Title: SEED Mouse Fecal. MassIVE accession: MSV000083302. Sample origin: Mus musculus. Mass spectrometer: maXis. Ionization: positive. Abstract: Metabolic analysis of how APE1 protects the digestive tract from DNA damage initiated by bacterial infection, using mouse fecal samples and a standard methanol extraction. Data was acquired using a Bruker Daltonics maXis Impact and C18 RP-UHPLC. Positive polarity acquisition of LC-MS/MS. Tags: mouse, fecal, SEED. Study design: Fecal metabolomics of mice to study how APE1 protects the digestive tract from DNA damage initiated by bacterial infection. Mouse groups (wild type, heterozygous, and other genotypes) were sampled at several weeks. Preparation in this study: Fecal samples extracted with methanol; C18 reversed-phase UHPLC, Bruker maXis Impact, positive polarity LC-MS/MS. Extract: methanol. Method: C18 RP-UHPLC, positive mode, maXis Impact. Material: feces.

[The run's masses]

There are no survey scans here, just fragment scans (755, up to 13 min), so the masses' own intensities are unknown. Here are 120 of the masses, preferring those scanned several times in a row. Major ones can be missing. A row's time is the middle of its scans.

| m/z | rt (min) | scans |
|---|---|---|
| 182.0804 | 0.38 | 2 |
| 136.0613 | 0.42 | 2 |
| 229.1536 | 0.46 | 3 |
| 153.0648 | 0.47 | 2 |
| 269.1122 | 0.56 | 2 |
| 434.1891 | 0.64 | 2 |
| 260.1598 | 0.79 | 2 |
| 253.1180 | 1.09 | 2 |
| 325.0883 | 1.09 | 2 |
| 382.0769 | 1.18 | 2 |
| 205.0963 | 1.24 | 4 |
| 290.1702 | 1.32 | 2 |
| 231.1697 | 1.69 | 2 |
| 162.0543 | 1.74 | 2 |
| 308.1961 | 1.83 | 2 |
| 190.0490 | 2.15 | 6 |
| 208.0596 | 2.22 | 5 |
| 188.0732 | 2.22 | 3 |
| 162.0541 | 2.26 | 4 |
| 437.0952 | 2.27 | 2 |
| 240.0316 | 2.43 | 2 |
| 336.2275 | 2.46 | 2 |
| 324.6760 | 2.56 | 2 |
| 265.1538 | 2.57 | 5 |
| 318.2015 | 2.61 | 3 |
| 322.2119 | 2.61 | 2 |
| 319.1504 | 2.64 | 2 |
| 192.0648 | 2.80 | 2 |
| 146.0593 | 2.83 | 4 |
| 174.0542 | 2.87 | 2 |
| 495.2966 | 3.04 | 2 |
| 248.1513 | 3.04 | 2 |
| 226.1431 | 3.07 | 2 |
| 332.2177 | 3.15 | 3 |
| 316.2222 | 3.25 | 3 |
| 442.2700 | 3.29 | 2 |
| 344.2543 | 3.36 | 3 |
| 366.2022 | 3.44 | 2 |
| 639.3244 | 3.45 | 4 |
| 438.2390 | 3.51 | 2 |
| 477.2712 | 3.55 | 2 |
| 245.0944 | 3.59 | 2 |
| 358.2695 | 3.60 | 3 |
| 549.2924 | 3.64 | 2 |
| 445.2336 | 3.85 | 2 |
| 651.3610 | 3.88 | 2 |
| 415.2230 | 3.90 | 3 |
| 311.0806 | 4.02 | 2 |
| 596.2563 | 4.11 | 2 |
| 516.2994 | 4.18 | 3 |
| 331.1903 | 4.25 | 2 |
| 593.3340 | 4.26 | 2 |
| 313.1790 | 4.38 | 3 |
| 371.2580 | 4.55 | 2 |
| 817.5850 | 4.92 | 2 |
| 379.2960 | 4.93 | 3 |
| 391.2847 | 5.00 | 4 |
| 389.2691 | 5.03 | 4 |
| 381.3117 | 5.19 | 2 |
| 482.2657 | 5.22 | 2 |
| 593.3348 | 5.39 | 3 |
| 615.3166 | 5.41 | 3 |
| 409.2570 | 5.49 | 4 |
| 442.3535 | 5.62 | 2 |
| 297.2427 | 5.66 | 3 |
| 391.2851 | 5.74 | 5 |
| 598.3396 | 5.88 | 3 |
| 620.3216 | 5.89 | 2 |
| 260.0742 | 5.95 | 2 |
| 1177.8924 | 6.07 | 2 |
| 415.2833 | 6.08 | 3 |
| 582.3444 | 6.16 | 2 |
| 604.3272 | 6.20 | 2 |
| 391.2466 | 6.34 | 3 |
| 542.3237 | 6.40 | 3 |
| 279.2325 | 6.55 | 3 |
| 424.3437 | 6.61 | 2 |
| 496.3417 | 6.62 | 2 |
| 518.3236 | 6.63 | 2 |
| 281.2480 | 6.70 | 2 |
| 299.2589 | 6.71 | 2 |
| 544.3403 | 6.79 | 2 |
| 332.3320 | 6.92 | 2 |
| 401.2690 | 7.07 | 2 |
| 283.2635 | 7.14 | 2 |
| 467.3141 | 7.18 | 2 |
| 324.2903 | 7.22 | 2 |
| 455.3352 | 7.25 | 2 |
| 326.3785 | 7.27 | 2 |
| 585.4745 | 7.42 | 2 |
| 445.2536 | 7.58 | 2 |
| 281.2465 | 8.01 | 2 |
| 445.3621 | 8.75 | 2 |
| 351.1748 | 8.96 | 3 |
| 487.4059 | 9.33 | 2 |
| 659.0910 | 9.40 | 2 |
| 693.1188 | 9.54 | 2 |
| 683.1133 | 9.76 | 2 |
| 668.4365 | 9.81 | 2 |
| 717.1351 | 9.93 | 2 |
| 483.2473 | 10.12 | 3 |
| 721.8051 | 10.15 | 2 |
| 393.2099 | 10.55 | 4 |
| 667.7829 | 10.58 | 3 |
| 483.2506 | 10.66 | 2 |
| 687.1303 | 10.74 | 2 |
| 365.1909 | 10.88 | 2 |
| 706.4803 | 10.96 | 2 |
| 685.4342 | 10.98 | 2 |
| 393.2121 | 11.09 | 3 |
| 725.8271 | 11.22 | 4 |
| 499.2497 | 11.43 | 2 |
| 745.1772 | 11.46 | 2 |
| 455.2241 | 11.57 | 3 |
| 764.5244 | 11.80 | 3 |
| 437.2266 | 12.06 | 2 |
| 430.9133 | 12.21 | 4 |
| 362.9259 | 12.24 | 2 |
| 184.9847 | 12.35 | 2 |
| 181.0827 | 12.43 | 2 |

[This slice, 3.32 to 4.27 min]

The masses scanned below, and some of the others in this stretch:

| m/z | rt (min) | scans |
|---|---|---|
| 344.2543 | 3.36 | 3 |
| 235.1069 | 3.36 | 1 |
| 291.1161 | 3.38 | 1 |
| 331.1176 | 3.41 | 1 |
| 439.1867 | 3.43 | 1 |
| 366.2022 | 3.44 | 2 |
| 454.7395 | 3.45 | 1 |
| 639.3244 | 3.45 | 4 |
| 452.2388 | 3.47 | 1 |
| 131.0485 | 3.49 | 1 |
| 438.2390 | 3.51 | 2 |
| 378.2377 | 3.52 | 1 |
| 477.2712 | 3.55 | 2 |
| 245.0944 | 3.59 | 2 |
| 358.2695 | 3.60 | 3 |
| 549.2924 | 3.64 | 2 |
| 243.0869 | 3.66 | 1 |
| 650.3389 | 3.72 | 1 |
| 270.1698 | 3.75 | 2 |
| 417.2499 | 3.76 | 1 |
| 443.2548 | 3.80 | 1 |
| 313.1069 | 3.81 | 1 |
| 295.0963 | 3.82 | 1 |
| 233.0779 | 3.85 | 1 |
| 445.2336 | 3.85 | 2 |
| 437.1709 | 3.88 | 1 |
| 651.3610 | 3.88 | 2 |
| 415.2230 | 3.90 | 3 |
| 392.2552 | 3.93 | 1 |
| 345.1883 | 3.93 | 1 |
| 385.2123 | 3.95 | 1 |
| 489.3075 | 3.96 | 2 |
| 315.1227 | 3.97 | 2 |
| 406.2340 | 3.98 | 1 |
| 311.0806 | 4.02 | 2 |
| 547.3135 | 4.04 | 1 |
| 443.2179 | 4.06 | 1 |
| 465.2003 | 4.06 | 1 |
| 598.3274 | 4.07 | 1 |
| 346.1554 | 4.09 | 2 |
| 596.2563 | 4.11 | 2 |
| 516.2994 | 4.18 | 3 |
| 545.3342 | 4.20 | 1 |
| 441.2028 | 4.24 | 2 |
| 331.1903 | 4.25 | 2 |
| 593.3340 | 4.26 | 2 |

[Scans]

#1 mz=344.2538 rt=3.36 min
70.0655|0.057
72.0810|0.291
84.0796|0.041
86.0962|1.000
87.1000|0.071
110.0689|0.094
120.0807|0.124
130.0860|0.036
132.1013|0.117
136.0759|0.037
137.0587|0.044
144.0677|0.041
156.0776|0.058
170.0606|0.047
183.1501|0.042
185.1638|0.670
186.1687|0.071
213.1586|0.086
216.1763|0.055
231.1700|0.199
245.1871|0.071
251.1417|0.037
Ion C17H34N3O4+, likely [M+H]+ of C17H33N3O4; structure open. Estimated probability 0.94. Likely class: Polypeptides.
Chance of each structure for C17H33N3O4 [M+H]+: Val-Ile-Ile, CCC(C)C(NC(=O)C(NC(=O)C(N)C(C)C)C(C)CC)C(=O)O (0.06) | Val-Ile-Leu, CCC(C)C(NC(=O)C(N)C(C)C)C(=O)NC(CC(C)C)C(=O)O (0.04) | Val-Leu-Ile, CCC(C)C(NC(=O)C(CC(C)C)NC(=O)C(N)C(C)C)C(=O)O (0.03) | none of these (0.87)
Peak assignments: 70.0655 C4H8N+ | 72.0810 C4H10N+ | 84.0796 C5H10N+ | 86.0962 C5H12N+ | 120.0807 C8H10N+ | 132.1013 C6H14NO2+ | 137.0587 C8H9O2+ | 170.0606 C11H8NO+ | 183.1501 C10H19N2O+ | 185.1638 C10H21N2O+ | 213.1586 C11H21N2O2+ | 231.1700 C11H23N2O3+ | 245.1871 C12H25N2O3+ loss of C5H9NO

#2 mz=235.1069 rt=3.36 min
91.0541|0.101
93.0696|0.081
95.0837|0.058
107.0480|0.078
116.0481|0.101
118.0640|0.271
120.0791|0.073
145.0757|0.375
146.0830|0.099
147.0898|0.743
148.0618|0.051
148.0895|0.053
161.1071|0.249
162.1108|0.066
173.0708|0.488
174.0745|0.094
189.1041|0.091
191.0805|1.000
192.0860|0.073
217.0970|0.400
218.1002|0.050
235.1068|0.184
[M+H]+ of C12H14N2O3; best candidate, uncertain: 4-(2-hydroxyethyl)-6,7-dimethyl-1H-quinoxaline-2,3-dione, Cc1cc2[nH]c(=O)c(=O)n(CCO)c2cc1C. Estimated probability 0.57.
Chance of each structure for C12H14N2O3 [M+H]+: 4-(2-hydroxyethyl)-6,7-dimethyl-1H-quinoxaline-2,3-dione, Cc1cc2[nH]c(=O)c(=O)n(CCO)c2cc1C (0.57) | none of these (0.43)
Peak assignments: 91.0541 C7H7+ | 93.0696 C7H9+ | 107.0480 C7H7O+ | 116.0481 C8H6N+ | 118.0640 C8H8N+ | 120.0791 C8H10N+ | 145.0757 C9H9N2+ loss of C3H6O3 | 161.1071 C10H13N2+ loss of C2H2O3 | 173.0708 C10H9N2O+ loss of C2H6O2 | 191.0805 C10H11N2O2+ loss of C2H4O | 217.0970 C12H13N2O2+ loss of H2O | 235.1068 C12H15N2O3+ precursor

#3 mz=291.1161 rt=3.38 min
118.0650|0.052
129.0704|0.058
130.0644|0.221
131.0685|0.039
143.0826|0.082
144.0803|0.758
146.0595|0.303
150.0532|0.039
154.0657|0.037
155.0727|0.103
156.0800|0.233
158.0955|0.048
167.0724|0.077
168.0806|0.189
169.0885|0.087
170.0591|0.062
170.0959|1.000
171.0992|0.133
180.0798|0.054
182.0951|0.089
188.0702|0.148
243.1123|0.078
Ion C15H19N2O2S+, likely [M+H]+ of C15H18N2O2S; structure open. Estimated probability 0.87.
Chance of each structure for C15H18N2O2S [M+H]+: CSCCC1NC(C(=O)O)Cc2c1[nH]c1ccccc21 (in silico) (0.18) | none of these (0.82)
Peak assignments: 118.0650 C8H8N+ | 129.0704 C10H9+ | 130.0644 C9H8N+ | 144.0803 C10H10N+ | 146.0595 C9H8NO+ | 156.0800 C11H10N+ | 158.0955 C11H12N+ | 168.0806 C12H10N+ | 170.0591 C11H8NO+ | 170.0959 C12H12N+ | 180.0798 C13H10N+ | 182.0951 C13H12N+ | 188.0702 C11H10NO2+ | 243.1123 C14H15N2O2+ loss of CH4S

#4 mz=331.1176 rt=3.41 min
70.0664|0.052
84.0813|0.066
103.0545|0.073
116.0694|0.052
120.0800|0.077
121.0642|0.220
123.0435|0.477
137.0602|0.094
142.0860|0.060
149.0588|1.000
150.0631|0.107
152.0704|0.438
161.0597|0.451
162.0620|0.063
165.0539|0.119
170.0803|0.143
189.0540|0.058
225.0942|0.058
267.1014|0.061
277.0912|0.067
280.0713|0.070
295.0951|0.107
Ion formula probably C18H19O6+. A better scan would help confirm this. Estimated probability 0.89.
Peak assignments: 103.0545 C8H7+ | 121.0642 C8H9O+ | 123.0435 C7H7O2+ | 137.0602 C8H9O2+ | 149.0588 C9H9O2+ | 161.0597 C10H9O2+ | 165.0539 C9H9O3+ | 189.0540 C11H9O3+ | 267.1014 C17H15O3+ loss of CH2O2 + H2O | 295.0951 C18H15O4+ loss of 2 H2O

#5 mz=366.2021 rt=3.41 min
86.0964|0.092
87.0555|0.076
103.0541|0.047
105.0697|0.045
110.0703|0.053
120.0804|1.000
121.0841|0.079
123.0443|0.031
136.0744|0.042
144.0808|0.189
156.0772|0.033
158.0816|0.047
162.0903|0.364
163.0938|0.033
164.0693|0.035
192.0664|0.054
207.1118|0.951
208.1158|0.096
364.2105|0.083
Ion C18H28N3O5+, likely [M+H]+ of C18H27N3O5; structure open. Estimated probability 0.98. Likely class: Polypeptides.
Chance of each structure for C18H27N3O5 [M+H]+: Ser-Phe-Leu, CC(C)CC(NC(=O)C(Cc1ccccc1)NC(=O)C(N)CO)C(=O)O (0.23) | Ser-Phe-Ile, CCC(C)C(NC(=O)C(Cc1ccccc1)NC(=O)C(N)CO)C(=O)O (0.15) | none of these (0.62)
Peak assignments: 86.0964 C5H12N+ | 87.0555 C3H7N2O+ | 103.0541 C8H7+ | 105.0697 C8H9+ | 110.0703 C5H8N3+ | 120.0804 C8H10N+ | 136.0744 C8H10NO+ | 144.0808 C10H10N+ | 158.0816 C7H12NO3+ | 162.0903 C10H12NO+ | 192.0664 C10H10NO3+ | 207.1118 C11H15N2O2+

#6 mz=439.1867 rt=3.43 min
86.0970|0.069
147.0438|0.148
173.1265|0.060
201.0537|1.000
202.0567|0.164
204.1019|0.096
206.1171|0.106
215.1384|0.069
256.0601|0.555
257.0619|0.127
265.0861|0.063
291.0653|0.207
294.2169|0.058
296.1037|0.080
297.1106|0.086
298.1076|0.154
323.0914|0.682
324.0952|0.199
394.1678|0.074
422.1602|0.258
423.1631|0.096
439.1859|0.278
Ion C24H27N2O6+, likely [M+H]+ of C24H26N2O6; structure open. Estimated probability 0.84.
Peak assignments: 86.0970 C5H12N+ | 147.0438 C9H7O2+ | 173.1265 C8H17N2O2+ | 201.0537 C12H9O3+ | 204.1019 C12H14NO2+ | 206.1171 C12H16NO2+ | 215.1384 C10H19N2O3+ | 256.0601 C14H10NO4+ | 265.0861 C17H13O3+ | 291.0653 C18H11O4+ | 297.1106 C18H17O4+ | 298.1076 C17H16NO4+ | 323.0914 C19H15O5+ | 422.1602 C24H24NO6+ loss of NH3 | 439.1859 C24H27N2O6+ precursor

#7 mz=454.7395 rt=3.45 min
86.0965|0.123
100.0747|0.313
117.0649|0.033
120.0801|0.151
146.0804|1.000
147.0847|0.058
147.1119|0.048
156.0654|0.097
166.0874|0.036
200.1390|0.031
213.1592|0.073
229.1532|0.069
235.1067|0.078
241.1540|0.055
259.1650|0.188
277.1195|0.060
By mass alone: 146.0804 C6H12NO3+, 86.0965 C5H12N+. No formula scored well. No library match.

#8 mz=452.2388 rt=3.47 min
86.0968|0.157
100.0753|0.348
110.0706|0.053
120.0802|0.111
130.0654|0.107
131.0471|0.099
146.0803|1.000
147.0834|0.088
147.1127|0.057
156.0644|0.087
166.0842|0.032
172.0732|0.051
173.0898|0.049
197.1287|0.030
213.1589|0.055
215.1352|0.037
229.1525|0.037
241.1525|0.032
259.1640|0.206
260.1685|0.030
Ion C22H34N3O7+, likely [M+H]+ of C22H33N3O7; structure open. Estimated probability 0.86. Likely class: Carboxylic acids and derivatives.
Peak assignments: 86.0968 C5H12N+ | 100.0753 C5H10NO+ | 110.0706 C5H8N3+ | 120.0802 C8H10N+ | 130.0654 C9H8N+ | 146.0803 C6H12NO3+ | 147.1127 C6H15N2O2+ | 156.0644 C7H10NO3+ | 213.1589 C11H21N2O2+ | 259.1640 C12H23N2O4+

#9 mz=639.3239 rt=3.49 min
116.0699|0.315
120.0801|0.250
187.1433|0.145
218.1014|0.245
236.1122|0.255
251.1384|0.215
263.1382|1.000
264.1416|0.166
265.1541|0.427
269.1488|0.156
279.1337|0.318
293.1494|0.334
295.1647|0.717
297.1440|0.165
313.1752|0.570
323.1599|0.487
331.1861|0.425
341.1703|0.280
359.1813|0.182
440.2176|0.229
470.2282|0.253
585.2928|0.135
Ion formula probably C30H47N4O11+. Estimated probability 0.64.
Chance of each structure for C30H46N4O11 [M+H]+: CC(C)CC(NC(=O)C(NCC(=O)C(O)C(O)C(O)CO)C(C)O)C(=O)NC(Cc1ccccc1)C(=O)N1CCCC1C(=O)O (in silico) (0.14) | none of these (0.86)
Peak assignments: 116.0699 C5H10NO2+ | 120.0801 C8H10N+ | 187.1433 C9H19N2O2+ | 218.1014 C9H16NO5+ | 236.1122 C9H18NO6+ | 251.1384 C13H19N2O3+ | 263.1382 C14H19N2O3+ | 265.1541 C14H21N2O3+ | 269.1488 C13H21N2O4+ | 279.1337 C14H19N2O4+ | 293.1494 C15H21N2O4+ | 295.1647 C15H23N2O4+ | 297.1440 C14H21N2O5+ | 313.1752 C15H25N2O5+ | 323.1599 C16H23N2O5+ | 331.1861 C15H27N2O6+ | 341.1703 C16H25N2O6+ | 585.2928 C30H41N4O8+ loss of 3 H2O

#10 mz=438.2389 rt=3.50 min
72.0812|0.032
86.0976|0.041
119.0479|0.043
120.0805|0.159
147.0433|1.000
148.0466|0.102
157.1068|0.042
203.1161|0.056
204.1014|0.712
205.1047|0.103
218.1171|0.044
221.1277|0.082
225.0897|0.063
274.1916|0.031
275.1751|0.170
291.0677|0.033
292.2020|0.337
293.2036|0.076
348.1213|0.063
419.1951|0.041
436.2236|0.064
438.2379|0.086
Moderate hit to Dicoumaroyl Spermidine, O=C(C=Cc1ccc(O)cc1)NCCCCNCCCNC(=O)C=Cc1ccc(O)cc1; C25H31N3O4 as [M+H]+. The formula is firmer than the structure.
Peak assignments: 72.0812 C4H10N+ | 119.0479 C8H7O+ | 147.0433 C9H7O2+ | 203.1161 C12H15N2O+ | 204.1014 C12H14NO2+ | 221.1277 C12H17N2O2+ | 274.1916 C16H24N3O+ | 275.1751 C16H23N2O2+ | 292.2020 C16H26N3O2+ | 438.2379 C25H32N3O4+ precursor

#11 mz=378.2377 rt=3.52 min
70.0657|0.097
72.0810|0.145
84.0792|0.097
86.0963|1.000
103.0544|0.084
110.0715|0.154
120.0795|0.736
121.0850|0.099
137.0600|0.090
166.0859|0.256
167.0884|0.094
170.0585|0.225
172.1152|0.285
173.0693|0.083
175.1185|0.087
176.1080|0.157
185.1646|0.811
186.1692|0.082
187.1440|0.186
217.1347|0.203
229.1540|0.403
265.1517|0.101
Tentatively Val-Leu-Phe, CC(C)CC(NC(=O)C(N)C(C)C)C(=O)NC(Cc1ccccc1)C(=O)O or a related isomer (C20H31N3O4, [M+H]+). Estimated probability 0.51.
Peak assignments: 70.0657 C4H8N+ | 72.0810 C4H10N+ | 84.0792 C5H10N+ | 86.0963 C5H12N+ | 103.0544 C8H7+ | 110.0715 C5H8N3+ | 120.0795 C8H10N+ | 137.0600 C8H9O2+ | 166.0859 C9H12NO2+ | 170.0585 C11H8NO+ | 173.0693 C10H9N2O+ | 176.1080 C11H14NO+ | 185.1646 C10H21N2O+ | 187.1440 C9H19N2O2+ | 217.1347 C13H17N2O+ | 229.1540 C11H21N2O3+ | 265.1517 C14H21N2O3+

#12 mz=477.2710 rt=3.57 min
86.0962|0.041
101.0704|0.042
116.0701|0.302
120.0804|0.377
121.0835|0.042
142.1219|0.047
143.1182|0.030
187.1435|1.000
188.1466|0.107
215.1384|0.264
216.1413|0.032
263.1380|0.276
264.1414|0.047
Ion C24H37N4O6+, likely [M+H]+ of C24H36N4O6; structure open. Estimated probability 0.99.
Chance of each structure for C24H36N4O6 [M+H]+: CCC(C)C(NC(=O)C(N)C(C)O)C(=O)NC(Cc1ccccc1)C(=O)N1CCCC1C(=O)O (in silico) (0.13) | CC(C)CC(NC(=O)C(N)C(C)O)C(=O)NC(Cc1ccccc1)C(=O)N1CCCC1C(=O)O (in silico) (0.08) | none of these (0.79)
Peak assignments: 86.0962 C5H12N+ | 101.0704 C4H9N2O+ | 116.0701 C5H10NO2+ | 120.0804 C8H10N+ | 142.1219 C8H16NO+ | 187.1435 C9H19N2O2+ | 215.1384 C10H19N2O3+ | 263.1380 C14H19N2O3+

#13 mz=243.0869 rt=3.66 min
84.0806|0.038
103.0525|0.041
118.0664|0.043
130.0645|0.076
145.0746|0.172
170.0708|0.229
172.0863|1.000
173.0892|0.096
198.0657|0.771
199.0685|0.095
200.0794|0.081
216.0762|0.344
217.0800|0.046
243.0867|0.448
[M+H]+ of lumichrome (C12H10N4O2); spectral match. c12cc(C)c(C)cc1nc1c(O)nc(O)nc1n2.
Peak assignments: 130.0645 C9H8N+ | 145.0746 C9H9N2+ loss of C3H2N2O2 | 170.0708 C10H8N3+ loss of C2H3NO2 | 172.0863 C10H10N3+ loss of C2HNO2 | 198.0657 C11H8N3O+ loss of CH3NO | 216.0762 C11H10N3O2+ loss of HCN | 243.0867 C12H11N4O2+ precursor

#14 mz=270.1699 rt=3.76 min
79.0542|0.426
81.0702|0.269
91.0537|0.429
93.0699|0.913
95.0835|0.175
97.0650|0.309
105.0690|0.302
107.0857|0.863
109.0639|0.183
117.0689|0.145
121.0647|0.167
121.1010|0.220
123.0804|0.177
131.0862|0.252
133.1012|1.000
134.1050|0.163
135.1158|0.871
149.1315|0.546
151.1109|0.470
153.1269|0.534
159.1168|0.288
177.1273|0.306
Ion C14H24NO4+, likely [M+H]+ of C14H23NO4; structure open. Estimated probability 0.96.
Chance of each structure for C14H23NO4 [M+H]+: CCCCCC1C(=O)CCC1CC(=O)NCC(=O)O (in silico) (0.12) | none of these (0.88)
Peak assignments: 79.0542 C6H7+ | 81.0702 C6H9+ | 91.0537 C7H7+ | 93.0699 C7H9+ | 97.0650 C6H9O+ | 105.0690 C8H9+ | 107.0857 C8H11+ | 109.0639 C7H9O+ | 117.0689 C9H9+ | 121.0647 C8H9O+ | 121.1010 C9H13+ | 123.0804 C8H11O+ | 131.0862 C10H11+ | 133.1012 C10H13+ | 135.1158 C10H15+ | 149.1315 C11H17+ | 151.1109 C10H15O+ | 153.1269 C10H17O+ | 159.1168 C12H15+ | 177.1273 C12H17O+ loss of C2H7NO3

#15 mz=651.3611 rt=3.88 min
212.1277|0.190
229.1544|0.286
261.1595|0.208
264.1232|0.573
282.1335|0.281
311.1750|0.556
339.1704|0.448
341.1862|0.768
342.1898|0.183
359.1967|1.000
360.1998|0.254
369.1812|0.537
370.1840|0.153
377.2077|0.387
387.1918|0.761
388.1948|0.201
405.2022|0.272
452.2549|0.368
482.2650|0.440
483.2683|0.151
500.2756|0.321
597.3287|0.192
Ion C32H51N4O10+, likely [M+H]+ of C32H50N4O10; structure open. Estimated probability 0.94.
Chance of each structure for C32H50N4O10 [M+H]+: CC(C)CC(NC(=O)C(Cc1ccccc1)NCC(=O)C(O)C(O)C(O)CO)C(=O)NC(CC(C)C)C(=O)N1CCCC1C(=O)O (in silico) (0.18) | none of these (0.82)
Peak assignments: 212.1277 C11H18NO3+ | 229.1544 C11H21N2O3+ | 261.1595 C15H21N2O2+ | 264.1232 C14H18NO4+ | 282.1335 C14H20NO5+ | 311.1750 C19H23N2O2+ | 359.1967 C20H27N2O4+ | 369.1812 C21H25N2O4+ | 377.2077 C20H29N2O5+ | 387.1918 C21H27N2O5+ | 405.2022 C21H29N2O6+ | 500.2756 C27H38N3O6+ | 597.3287 C32H45N4O7+ loss of 3 H2O

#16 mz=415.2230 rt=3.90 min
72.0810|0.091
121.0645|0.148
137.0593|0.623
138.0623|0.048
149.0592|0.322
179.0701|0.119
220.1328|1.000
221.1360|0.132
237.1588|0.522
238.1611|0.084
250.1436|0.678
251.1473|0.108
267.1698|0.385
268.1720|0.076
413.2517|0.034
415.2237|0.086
Ion C23H31N2O5+, likely [M+H]+ of C23H30N2O5; structure open. Estimated probability 0.98. Likely class: Phenols.
Chance of each structure for C23H30N2O5 [M+H]+: COc1cc(CCC(=O)NCCCCNC(=O)CCc2ccc(O)cc2)ccc1O (in silico) (0.20) | none of these (0.80)
Peak assignments: 72.0810 C4H10N+ | 121.0645 C8H9O+ | 137.0593 C8H9O2+ | 149.0592 C9H9O2+ | 179.0701 C10H11O3+ | 220.1328 C13H18NO2+ | 237.1588 C13H21N2O2+ | 250.1436 C14H20NO3+ | 267.1698 C14H23N2O3+ | 415.2237 C23H31N2O5+ precursor

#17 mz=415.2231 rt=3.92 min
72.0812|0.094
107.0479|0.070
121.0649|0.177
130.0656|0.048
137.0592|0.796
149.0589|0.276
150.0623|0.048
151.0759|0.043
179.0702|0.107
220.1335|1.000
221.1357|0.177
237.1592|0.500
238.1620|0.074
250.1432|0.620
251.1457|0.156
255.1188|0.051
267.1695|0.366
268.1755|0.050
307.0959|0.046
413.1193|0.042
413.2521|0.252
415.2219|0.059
Ion C23H31N2O5+, likely [M+H]+ of C23H30N2O5; structure open. Estimated probability 0.95. Likely class: Phenols.
Chance of each structure for C23H30N2O5 [M+H]+: COc1cc(CCC(=O)NCCCCNC(=O)CCc2ccc(O)cc2)ccc1O (in silico) (0.20) | none of these (0.80)
Peak assignments: 72.0812 C4H10N+ | 107.0479 C7H7O+ | 121.0649 C8H9O+ | 130.0656 C9H8N+ | 137.0592 C8H9O2+ | 149.0589 C9H9O2+ | 151.0759 C9H11O2+ | 179.0702 C10H11O3+ | 220.1335 C13H18NO2+ | 237.1592 C13H21N2O2+ | 250.1432 C14H20NO3+ | 267.1695 C14H23N2O3+ | 415.2219 C23H31N2O5+ precursor

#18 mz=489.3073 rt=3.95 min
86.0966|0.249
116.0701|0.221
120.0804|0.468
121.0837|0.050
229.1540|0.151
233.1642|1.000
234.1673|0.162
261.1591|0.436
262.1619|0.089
Composition C26H41N4O5+; not identified further. Estimated probability 1.00.
Peak assignments: 86.0966 C5H12N+ | 116.0701 C5H10NO2+ | 120.0804 C8H10N+ | 229.1540 C11H21N2O3+ | 233.1642 C14H21N2O+ | 261.1591 C15H21N2O2+

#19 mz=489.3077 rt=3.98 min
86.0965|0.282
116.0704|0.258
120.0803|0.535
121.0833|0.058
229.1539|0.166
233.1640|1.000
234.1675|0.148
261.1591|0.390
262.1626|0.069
Composition C26H41N4O5+; not identified further. Estimated probability 1.00.
Peak assignments: 86.0965 C5H12N+ | 116.0704 C5H10NO2+ | 120.0803 C8H10N+ | 229.1539 C11H21N2O3+ | 233.1640 C14H21N2O+ | 261.1591 C15H21N2O2+

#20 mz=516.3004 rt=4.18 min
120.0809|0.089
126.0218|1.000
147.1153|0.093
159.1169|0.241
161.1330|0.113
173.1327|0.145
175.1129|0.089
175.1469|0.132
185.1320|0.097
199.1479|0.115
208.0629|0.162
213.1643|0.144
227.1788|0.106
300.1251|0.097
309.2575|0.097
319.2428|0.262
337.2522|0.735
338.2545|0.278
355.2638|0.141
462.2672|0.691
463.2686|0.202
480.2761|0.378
Neutral formula C26H45NO7S ([M+H]+); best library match taurohyocholic acid, SMILES CC(CCC(=O)NCCS(=O)(=O)O)C1CCC2C3C(O)C(O)C4CC(O)CCC4(C)C3CCC12C.
Peak assignments: 126.0218 C2H8NO3S+ | 147.1153 C11H15+ | 159.1169 C12H15+ | 161.1330 C12H17+ | 173.1327 C13H17+ | 175.1469 C13H19+ | 185.1320 C14H17+ | 199.1479 C15H19+ | 208.0629 C7H14NO4S+ | 213.1643 C16H21+ | 227.1788 C17H23+ | 300.1251 C14H22NO4S+ | 462.2672 C26H40NO4S+ loss of 3 H2O | 480.2761 C26H42NO5S+ loss of 2 H2O

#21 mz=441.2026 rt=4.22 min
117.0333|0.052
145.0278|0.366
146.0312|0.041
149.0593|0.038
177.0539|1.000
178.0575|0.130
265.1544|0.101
C24H28N2O6, [M+H]+: Diferuloyl putrescine or an isomer (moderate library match). COc1cc(C=CC(=O)NCCCCNC(=O)C=Cc2ccc(O)c(OC)c2)ccc1O.
Peak assignments: 117.0333 C8H5O+ | 145.0278 C9H5O2+ | 149.0593 C9H9O2+ | 177.0539 C10H9O3+ | 265.1544 C14H21N2O3+

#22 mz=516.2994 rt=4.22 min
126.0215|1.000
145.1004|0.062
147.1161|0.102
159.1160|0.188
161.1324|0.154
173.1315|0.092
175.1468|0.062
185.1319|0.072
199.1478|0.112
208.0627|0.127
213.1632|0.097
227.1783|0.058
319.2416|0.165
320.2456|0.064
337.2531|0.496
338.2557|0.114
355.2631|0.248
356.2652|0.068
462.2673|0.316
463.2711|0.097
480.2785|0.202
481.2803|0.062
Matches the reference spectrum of taurohyocholic acid. Formula C26H45NO7S, ion [M+H]+, structure CC(CCC(=O)NCCS(=O)(=O)O)C1CCC2C3C(O)C(O)C4CC(O)CCC4(C)C3CCC12C. Regioisomers cannot be ruled out by MS2.
Peak assignments: 126.0215 C2H8NO3S+ | 145.1004 C11H13+ | 147.1161 C11H15+ | 159.1160 C12H15+ | 161.1324 C12H17+ | 173.1315 C13H17+ | 175.1468 C13H19+ | 185.1319 C14H17+ | 199.1478 C15H19+ | 208.0627 C7H14NO4S+ | 213.1632 C16H21+ | 227.1783 C17H23+ | 319.2416 C24H31+ | 462.2673 C26H40NO4S+ loss of 3 H2O | 480.2785 C26H42NO5S+ loss of 2 H2O

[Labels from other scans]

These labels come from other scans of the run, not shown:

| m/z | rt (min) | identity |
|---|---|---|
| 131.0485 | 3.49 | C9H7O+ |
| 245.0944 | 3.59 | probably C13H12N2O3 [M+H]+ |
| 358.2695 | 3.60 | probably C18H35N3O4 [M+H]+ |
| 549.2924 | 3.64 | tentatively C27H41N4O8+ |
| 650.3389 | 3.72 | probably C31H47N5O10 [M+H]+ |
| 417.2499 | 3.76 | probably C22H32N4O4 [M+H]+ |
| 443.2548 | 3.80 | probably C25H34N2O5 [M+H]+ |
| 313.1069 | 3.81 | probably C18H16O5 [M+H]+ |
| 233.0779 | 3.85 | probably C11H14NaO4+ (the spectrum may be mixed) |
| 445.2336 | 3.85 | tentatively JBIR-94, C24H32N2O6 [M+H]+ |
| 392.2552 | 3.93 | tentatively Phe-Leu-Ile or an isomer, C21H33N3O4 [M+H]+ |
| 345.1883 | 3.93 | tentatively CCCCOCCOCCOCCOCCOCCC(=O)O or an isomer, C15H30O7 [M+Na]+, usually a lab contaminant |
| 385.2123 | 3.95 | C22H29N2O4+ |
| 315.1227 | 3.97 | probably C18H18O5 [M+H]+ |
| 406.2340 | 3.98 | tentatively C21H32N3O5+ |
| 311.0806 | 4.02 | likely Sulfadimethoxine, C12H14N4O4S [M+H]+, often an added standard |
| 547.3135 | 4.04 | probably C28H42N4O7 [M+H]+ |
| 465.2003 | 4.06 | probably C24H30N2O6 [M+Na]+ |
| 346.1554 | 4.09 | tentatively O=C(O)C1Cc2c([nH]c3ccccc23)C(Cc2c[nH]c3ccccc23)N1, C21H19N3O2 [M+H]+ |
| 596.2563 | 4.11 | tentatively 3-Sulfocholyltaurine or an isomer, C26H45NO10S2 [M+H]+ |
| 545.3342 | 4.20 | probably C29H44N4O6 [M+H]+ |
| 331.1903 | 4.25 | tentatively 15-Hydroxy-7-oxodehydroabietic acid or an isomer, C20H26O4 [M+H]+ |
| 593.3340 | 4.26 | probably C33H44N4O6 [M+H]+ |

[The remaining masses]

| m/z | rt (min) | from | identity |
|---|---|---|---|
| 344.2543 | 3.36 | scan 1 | probably C17H33N3O4 [M+H]+ |
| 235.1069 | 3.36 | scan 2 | tentatively 4-(2-hydroxyethyl)-6,7-dimethyl-1H-quinoxaline-2,3-dione, C12H14N2O3 [M+H]+ |
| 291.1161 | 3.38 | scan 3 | probably C15H18N2O2S [M+H]+ |
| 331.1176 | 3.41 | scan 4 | tentatively C18H19O6+ |
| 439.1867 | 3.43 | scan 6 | probably C24H26N2O6 [M+H]+ |
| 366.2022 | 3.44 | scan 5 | probably C18H27N3O5 [M+H]+ |
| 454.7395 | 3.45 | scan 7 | not assigned |
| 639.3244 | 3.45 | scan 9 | tentatively C30H47N4O11+ |
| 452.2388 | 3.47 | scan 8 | probably C22H33N3O7 [M+H]+ |
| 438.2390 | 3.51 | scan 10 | tentatively Dicoumaroyl Spermidine or an isomer, C25H31N3O4 [M+H]+ |
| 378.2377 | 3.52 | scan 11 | tentatively Val-Leu-Phe or an isomer, C20H31N3O4 [M+H]+ |
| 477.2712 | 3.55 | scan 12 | probably C24H36N4O6 [M+H]+ |
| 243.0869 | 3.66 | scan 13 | putatively lumichrome, C12H10N4O2 [M+H]+ |
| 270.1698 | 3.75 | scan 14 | probably C14H23NO4 [M+H]+ |
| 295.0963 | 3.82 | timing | probably [M+H-H2O]+ of the molecule that gives 313.1069 (C18H16O5) |
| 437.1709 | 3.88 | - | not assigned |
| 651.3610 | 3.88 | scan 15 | probably C32H50N4O10 [M+H]+ |
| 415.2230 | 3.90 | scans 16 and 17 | probably C23H30N2O5 [M+H]+ |
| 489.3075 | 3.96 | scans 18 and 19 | C26H41N4O5+ |
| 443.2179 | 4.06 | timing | probably [M+H]+ of the molecule that gives 465.2003 (C24H30N2O6) |
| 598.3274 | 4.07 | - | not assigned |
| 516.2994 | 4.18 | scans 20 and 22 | putatively taurohyocholic acid, C26H45NO7S [M+H]+ |
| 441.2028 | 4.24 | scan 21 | tentatively Diferuloyl putrescine or an isomer, C24H28N2O6 [M+H]+ |

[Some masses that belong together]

- At 3.81 min, 2 masses probably come from one molecule, C18H16O5: 313.1069 [M+H]+ and 295.0963 [M+H-H2O]+.
- At 4.06 min, 2 masses probably come from one molecule, C24H30N2O6: 465.2003 [M+Na]+ and 443.2179 [M+H]+.